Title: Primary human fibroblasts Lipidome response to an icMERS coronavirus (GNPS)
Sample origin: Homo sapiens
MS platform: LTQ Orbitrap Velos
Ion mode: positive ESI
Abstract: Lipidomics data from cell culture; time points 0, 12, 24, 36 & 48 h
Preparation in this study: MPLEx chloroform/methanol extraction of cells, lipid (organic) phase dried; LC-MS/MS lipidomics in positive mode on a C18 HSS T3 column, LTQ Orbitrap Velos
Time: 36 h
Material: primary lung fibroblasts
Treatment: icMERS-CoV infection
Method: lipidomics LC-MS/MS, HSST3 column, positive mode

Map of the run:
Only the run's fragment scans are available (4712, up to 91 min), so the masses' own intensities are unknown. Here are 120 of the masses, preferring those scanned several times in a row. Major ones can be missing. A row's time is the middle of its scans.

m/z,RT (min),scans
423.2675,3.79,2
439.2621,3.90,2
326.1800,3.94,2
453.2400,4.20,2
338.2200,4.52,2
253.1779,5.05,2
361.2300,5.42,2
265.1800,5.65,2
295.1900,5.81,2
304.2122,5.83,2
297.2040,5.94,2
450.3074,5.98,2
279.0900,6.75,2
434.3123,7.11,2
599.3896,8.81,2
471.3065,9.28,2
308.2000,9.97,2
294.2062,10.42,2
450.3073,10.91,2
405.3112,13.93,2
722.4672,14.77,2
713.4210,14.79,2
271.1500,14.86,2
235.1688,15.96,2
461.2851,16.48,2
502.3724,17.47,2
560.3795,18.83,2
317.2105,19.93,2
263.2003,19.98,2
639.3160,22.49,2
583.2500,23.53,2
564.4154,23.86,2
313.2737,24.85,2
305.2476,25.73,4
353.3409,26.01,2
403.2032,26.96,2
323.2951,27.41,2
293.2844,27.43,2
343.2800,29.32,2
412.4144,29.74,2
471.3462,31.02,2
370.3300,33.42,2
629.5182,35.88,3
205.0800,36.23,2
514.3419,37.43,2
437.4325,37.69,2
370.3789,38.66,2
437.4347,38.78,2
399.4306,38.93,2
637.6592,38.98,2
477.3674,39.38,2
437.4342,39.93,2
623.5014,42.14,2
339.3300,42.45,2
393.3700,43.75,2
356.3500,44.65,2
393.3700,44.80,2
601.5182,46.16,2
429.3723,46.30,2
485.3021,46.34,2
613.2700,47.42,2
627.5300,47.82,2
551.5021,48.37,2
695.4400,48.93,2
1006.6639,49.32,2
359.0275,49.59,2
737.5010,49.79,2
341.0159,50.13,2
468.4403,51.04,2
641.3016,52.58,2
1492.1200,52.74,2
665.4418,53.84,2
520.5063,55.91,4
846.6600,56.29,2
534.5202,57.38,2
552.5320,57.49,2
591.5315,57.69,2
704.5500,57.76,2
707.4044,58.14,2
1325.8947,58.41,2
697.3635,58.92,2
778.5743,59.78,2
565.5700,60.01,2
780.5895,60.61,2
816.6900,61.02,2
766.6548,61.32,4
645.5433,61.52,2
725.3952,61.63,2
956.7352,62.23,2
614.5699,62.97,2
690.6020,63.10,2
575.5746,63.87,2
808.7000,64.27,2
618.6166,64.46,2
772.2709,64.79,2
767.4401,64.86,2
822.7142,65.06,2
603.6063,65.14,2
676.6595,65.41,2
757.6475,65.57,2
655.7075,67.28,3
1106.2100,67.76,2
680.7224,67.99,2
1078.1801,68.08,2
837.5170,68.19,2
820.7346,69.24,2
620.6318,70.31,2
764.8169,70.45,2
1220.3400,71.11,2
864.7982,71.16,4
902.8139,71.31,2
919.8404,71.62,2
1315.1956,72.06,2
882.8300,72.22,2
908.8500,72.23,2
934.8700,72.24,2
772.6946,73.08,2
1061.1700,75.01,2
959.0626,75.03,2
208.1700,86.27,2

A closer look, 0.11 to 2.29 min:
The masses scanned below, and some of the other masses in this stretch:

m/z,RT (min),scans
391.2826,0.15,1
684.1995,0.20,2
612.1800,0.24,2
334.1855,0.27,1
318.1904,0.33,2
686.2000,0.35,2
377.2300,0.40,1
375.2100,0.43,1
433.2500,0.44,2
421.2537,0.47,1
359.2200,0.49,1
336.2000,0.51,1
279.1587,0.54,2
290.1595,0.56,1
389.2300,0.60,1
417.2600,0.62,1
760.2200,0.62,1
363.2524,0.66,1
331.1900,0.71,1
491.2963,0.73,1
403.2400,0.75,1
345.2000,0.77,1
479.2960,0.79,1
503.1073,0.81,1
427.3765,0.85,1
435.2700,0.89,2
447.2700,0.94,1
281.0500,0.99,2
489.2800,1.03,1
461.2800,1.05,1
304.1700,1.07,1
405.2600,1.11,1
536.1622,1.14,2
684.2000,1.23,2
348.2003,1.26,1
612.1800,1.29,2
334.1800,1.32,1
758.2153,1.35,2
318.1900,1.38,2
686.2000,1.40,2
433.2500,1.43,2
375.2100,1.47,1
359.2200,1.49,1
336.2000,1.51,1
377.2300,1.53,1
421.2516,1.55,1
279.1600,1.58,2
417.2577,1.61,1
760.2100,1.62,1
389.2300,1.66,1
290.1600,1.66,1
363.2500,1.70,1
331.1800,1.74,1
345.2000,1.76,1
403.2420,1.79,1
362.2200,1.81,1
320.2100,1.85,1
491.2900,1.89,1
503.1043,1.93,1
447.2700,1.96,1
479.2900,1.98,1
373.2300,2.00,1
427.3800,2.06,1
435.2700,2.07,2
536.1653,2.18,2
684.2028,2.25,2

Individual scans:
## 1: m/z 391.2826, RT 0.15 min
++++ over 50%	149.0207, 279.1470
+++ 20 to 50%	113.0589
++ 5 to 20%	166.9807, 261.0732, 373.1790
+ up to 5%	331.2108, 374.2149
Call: Tentative composition C24H39O4+. Some main peaks are unassigned, so the spectrum may be mixed.

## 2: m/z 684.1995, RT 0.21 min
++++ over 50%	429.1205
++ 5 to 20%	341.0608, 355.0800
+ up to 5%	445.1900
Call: Reads as siloxane background ion. This scan alone may not settle the call. Estimated probability 0.93.

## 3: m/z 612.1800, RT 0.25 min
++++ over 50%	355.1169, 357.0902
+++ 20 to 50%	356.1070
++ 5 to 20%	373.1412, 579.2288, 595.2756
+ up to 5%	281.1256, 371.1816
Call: Reads as siloxane background ion. This scan alone may not settle the call. Estimated probability 0.93.

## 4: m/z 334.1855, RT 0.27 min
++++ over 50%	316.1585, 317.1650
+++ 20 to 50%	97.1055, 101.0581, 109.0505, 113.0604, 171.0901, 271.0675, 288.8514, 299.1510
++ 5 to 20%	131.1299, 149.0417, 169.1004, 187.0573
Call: By mass alone: 131.1299 C5H15N4+, 113.0604 C6H9O2+. No confident formula. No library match.

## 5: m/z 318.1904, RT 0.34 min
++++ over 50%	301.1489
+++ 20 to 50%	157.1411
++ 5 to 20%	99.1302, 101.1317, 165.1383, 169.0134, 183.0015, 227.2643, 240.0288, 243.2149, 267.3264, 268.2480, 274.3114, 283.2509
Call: The ion is C15H28NO6+. This scan alone may not settle the call. Some main peaks are unassigned, so the spectrum may be mixed.

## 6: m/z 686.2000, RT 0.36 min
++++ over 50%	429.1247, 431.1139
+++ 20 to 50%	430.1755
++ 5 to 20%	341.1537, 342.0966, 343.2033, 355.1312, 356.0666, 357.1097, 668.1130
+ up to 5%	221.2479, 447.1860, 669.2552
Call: Reads as siloxane background ion. This scan alone may not settle the call. Estimated probability 0.93.

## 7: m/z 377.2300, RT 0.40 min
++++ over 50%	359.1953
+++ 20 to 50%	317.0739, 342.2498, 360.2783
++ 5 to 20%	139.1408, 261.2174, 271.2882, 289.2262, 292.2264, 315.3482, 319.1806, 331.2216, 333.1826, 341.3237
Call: Tentative composition C20H34NaO5+. This scan alone may not settle the call. Some main peaks are unassigned, so the spectrum may be mixed.

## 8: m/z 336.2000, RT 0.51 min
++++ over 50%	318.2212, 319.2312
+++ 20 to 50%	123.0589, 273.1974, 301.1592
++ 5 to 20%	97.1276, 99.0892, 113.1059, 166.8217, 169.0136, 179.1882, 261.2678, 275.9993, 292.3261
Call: Tentative composition C15H30NO7+. Another ion of the same compound would help confirm this. Some main peaks are unassigned, so the spectrum may be mixed.

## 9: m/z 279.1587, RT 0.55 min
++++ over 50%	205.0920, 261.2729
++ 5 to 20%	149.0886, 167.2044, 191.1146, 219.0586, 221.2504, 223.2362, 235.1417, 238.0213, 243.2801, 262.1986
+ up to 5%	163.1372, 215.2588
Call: Tentative composition C16H23O4+. This scan alone may not settle the call. Some main peaks are unassigned, so the spectrum may be mixed.

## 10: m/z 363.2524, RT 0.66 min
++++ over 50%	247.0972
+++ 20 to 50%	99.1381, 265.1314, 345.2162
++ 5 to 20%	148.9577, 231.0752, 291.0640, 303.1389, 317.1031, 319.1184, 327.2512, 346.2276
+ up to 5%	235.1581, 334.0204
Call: The ion is C22H35O4+. This scan alone may not settle the call. Some main peaks are unassigned, so the spectrum may be mixed.

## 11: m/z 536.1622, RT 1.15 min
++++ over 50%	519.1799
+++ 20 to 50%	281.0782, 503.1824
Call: Reads as siloxane background ion. This scan alone may not settle the call. Estimated probability 0.93.

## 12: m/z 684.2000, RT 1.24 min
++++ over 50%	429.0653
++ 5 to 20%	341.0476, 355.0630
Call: Reads as siloxane background ion. This scan alone may not settle the call. Estimated probability 0.93.

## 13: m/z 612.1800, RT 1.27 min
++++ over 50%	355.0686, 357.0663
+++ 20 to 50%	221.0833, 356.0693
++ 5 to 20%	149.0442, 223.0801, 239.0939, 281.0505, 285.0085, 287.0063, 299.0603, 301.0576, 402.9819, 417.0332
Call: Reads as siloxane background ion. This scan alone may not settle the call. Estimated probability 0.93.

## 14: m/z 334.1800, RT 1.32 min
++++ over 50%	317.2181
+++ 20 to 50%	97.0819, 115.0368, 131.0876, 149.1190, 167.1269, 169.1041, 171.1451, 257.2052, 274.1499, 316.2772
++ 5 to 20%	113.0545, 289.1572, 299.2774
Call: Precursor loses CH3NO to 289.1572. No confident formula. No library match.

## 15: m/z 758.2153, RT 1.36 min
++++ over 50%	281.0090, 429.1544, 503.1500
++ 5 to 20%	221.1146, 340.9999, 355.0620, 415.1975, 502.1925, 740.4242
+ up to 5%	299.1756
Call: Reads as siloxane background ion. This scan alone may not settle the call. Estimated probability 0.93.

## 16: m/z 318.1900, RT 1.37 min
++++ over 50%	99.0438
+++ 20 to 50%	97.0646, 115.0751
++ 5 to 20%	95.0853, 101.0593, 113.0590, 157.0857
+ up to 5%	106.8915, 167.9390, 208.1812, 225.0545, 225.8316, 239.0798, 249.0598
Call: Likely formula C15H24O6 ([M+NH4]+, ion C15H28NO6+). Estimated probability 0.90.
Peaks: 95.0853 C7H11+; 97.0646 C6H9O+; 99.0438 C5H7O2+; 101.0593 C5H9O2+; 113.0590 C6H9O2+; 115.0751 C6H11O2+; 157.0857 C8H13O3+ (C7H15NO3 lost)

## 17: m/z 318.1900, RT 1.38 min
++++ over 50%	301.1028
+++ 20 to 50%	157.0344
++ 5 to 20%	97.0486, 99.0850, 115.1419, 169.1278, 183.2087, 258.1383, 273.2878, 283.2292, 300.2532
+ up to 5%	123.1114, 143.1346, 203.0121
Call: The ion is C15H28NO6+. This scan alone may not settle the call. Some main peaks are unassigned, so the spectrum may be mixed.

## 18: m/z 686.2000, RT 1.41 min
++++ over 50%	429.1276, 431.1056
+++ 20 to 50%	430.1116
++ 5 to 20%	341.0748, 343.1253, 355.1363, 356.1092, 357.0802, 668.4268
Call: Reads as siloxane background ion. This scan alone may not settle the call. Estimated probability 0.93.

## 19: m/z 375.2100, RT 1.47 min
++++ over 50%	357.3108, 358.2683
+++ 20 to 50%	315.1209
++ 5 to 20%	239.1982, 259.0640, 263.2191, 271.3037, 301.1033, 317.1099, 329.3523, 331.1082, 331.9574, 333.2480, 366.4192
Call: Tentative composition C20H32NaO5+. This scan alone may not settle the call. Some main peaks are unassigned, so the spectrum may be mixed.

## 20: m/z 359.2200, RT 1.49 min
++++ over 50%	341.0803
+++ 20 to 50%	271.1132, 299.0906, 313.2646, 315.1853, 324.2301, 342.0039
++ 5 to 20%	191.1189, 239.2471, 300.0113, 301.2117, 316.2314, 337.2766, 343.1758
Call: The ion is C22H31O4+. This scan alone may not settle the call. Some main peaks are unassigned, so the spectrum may be mixed.

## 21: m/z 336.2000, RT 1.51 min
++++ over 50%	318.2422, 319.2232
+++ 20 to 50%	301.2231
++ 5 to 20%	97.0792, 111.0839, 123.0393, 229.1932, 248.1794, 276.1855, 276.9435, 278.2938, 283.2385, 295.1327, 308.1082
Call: Tentative composition C15H30NO7+. Another ion of the same compound would help confirm this. Some main peaks are unassigned, so the spectrum may be mixed.

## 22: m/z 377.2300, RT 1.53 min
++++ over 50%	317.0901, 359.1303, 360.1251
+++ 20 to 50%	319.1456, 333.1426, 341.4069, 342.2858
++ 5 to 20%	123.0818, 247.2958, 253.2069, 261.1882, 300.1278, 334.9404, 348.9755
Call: Tentative composition C20H34NaO5+. This scan alone may not settle the call. Some main peaks are unassigned, so the spectrum may be mixed.

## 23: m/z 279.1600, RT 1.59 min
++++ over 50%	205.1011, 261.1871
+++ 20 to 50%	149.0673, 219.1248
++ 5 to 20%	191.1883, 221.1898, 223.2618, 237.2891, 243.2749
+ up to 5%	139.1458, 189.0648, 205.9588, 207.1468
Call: The ion is C16H23O4+. This scan alone may not settle the call. Some main peaks are unassigned, so the spectrum may be mixed.

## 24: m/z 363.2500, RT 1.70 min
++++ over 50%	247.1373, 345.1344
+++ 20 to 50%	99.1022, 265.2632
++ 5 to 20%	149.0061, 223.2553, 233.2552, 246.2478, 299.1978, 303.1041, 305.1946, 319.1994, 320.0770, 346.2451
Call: Tentative composition C22H35O4+. This scan alone may not settle the call. Some main peaks are unassigned, so the spectrum may be mixed.

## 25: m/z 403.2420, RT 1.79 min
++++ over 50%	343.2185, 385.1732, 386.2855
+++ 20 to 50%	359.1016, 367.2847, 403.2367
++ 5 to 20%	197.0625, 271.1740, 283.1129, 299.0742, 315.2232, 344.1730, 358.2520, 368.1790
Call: Tentative composition C22H36NaO5+. This scan alone may not settle the call. Some main peaks are unassigned, so the spectrum may be mixed.

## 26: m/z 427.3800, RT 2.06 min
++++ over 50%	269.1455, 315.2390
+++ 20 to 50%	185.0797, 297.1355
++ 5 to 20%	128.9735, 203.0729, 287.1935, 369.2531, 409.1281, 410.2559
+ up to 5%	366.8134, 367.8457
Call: Tentative composition C26H51O4+. This scan alone may not settle the call. Some main peaks are unassigned, so the spectrum may be mixed.

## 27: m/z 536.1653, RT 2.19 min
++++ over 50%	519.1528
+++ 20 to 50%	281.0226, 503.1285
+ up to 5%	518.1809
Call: Reads as siloxane background ion. This scan alone may not settle the call. Estimated probability 0.93.

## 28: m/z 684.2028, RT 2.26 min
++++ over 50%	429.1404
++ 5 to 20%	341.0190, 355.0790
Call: Reads as siloxane background ion. This scan alone may not settle the call. Estimated probability 0.93.

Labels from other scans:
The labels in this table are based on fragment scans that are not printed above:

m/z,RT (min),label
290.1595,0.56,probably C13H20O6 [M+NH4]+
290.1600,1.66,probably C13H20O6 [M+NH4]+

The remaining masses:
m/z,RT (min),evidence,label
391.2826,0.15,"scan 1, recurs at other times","tentatively C24H39O4+ (the spectrum may be mixed) (perhaps background, or a peak's tail)"
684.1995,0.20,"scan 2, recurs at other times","probably a siloxane background ion (perhaps background, or a peak's tail)"
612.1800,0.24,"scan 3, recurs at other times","probably a siloxane background ion (perhaps background, or a peak's tail)"
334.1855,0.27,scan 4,unknown
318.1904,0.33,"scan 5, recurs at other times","probably C15H28NO6+ (the spectrum may be mixed) (perhaps background, or a peak's tail)"
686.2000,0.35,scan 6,probably a siloxane background ion
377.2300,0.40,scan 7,tentatively C20H34NaO5+ (the spectrum may be mixed)
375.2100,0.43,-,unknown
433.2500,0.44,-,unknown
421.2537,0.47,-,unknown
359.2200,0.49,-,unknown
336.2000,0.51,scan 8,tentatively C15H30NO7+ (the spectrum may be mixed)
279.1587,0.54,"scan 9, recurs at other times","tentatively C16H23O4+ (the spectrum may be mixed) (perhaps background, or a peak's tail)"
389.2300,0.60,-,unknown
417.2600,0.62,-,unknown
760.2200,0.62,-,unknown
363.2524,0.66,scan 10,probably C22H35O4+ (the spectrum may be mixed)
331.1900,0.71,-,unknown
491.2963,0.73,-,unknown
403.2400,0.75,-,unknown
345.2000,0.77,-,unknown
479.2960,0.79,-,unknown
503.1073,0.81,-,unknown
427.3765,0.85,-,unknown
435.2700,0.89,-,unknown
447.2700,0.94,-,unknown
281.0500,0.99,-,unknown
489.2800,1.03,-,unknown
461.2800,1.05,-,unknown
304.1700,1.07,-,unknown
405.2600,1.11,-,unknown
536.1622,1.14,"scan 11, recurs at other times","probably a siloxane background ion (perhaps background, or a peak's tail)"
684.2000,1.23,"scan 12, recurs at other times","probably a siloxane background ion (perhaps background, or a peak's tail)"
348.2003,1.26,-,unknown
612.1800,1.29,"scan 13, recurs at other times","probably a siloxane background ion (perhaps background, or a peak's tail)"
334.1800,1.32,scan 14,unknown
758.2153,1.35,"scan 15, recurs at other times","probably a siloxane background ion (perhaps background, or a peak's tail)"
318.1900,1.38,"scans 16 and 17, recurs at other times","probably C15H24O6 [M+NH4]+ (perhaps background, or a peak's tail)"
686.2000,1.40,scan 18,probably a siloxane background ion
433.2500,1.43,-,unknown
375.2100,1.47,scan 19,tentatively C20H32NaO5+ (the spectrum may be mixed)
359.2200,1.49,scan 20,probably C22H31O4+ (the spectrum may be mixed)
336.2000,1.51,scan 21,tentatively C15H30NO7+ (the spectrum may be mixed)
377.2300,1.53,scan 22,tentatively C20H34NaO5+ (the spectrum may be mixed)
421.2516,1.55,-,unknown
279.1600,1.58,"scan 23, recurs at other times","probably C16H23O4+ (the spectrum may be mixed) (perhaps background, or a peak's tail)"
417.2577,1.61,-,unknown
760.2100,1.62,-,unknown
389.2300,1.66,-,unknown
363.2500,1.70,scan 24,tentatively C22H35O4+ (the spectrum may be mixed)
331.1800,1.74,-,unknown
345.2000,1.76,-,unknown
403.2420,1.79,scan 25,tentatively C22H36NaO5+ (the spectrum may be mixed)
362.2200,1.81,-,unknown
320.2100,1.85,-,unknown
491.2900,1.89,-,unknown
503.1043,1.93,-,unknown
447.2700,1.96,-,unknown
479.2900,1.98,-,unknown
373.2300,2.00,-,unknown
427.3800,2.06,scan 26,tentatively C26H51O4+ (the spectrum may be mixed)
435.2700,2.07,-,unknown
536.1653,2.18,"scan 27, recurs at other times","probably a siloxane background ion (perhaps background, or a peak's tail)"
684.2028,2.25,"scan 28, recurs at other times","probably a siloxane background ion (perhaps background, or a peak's tail)"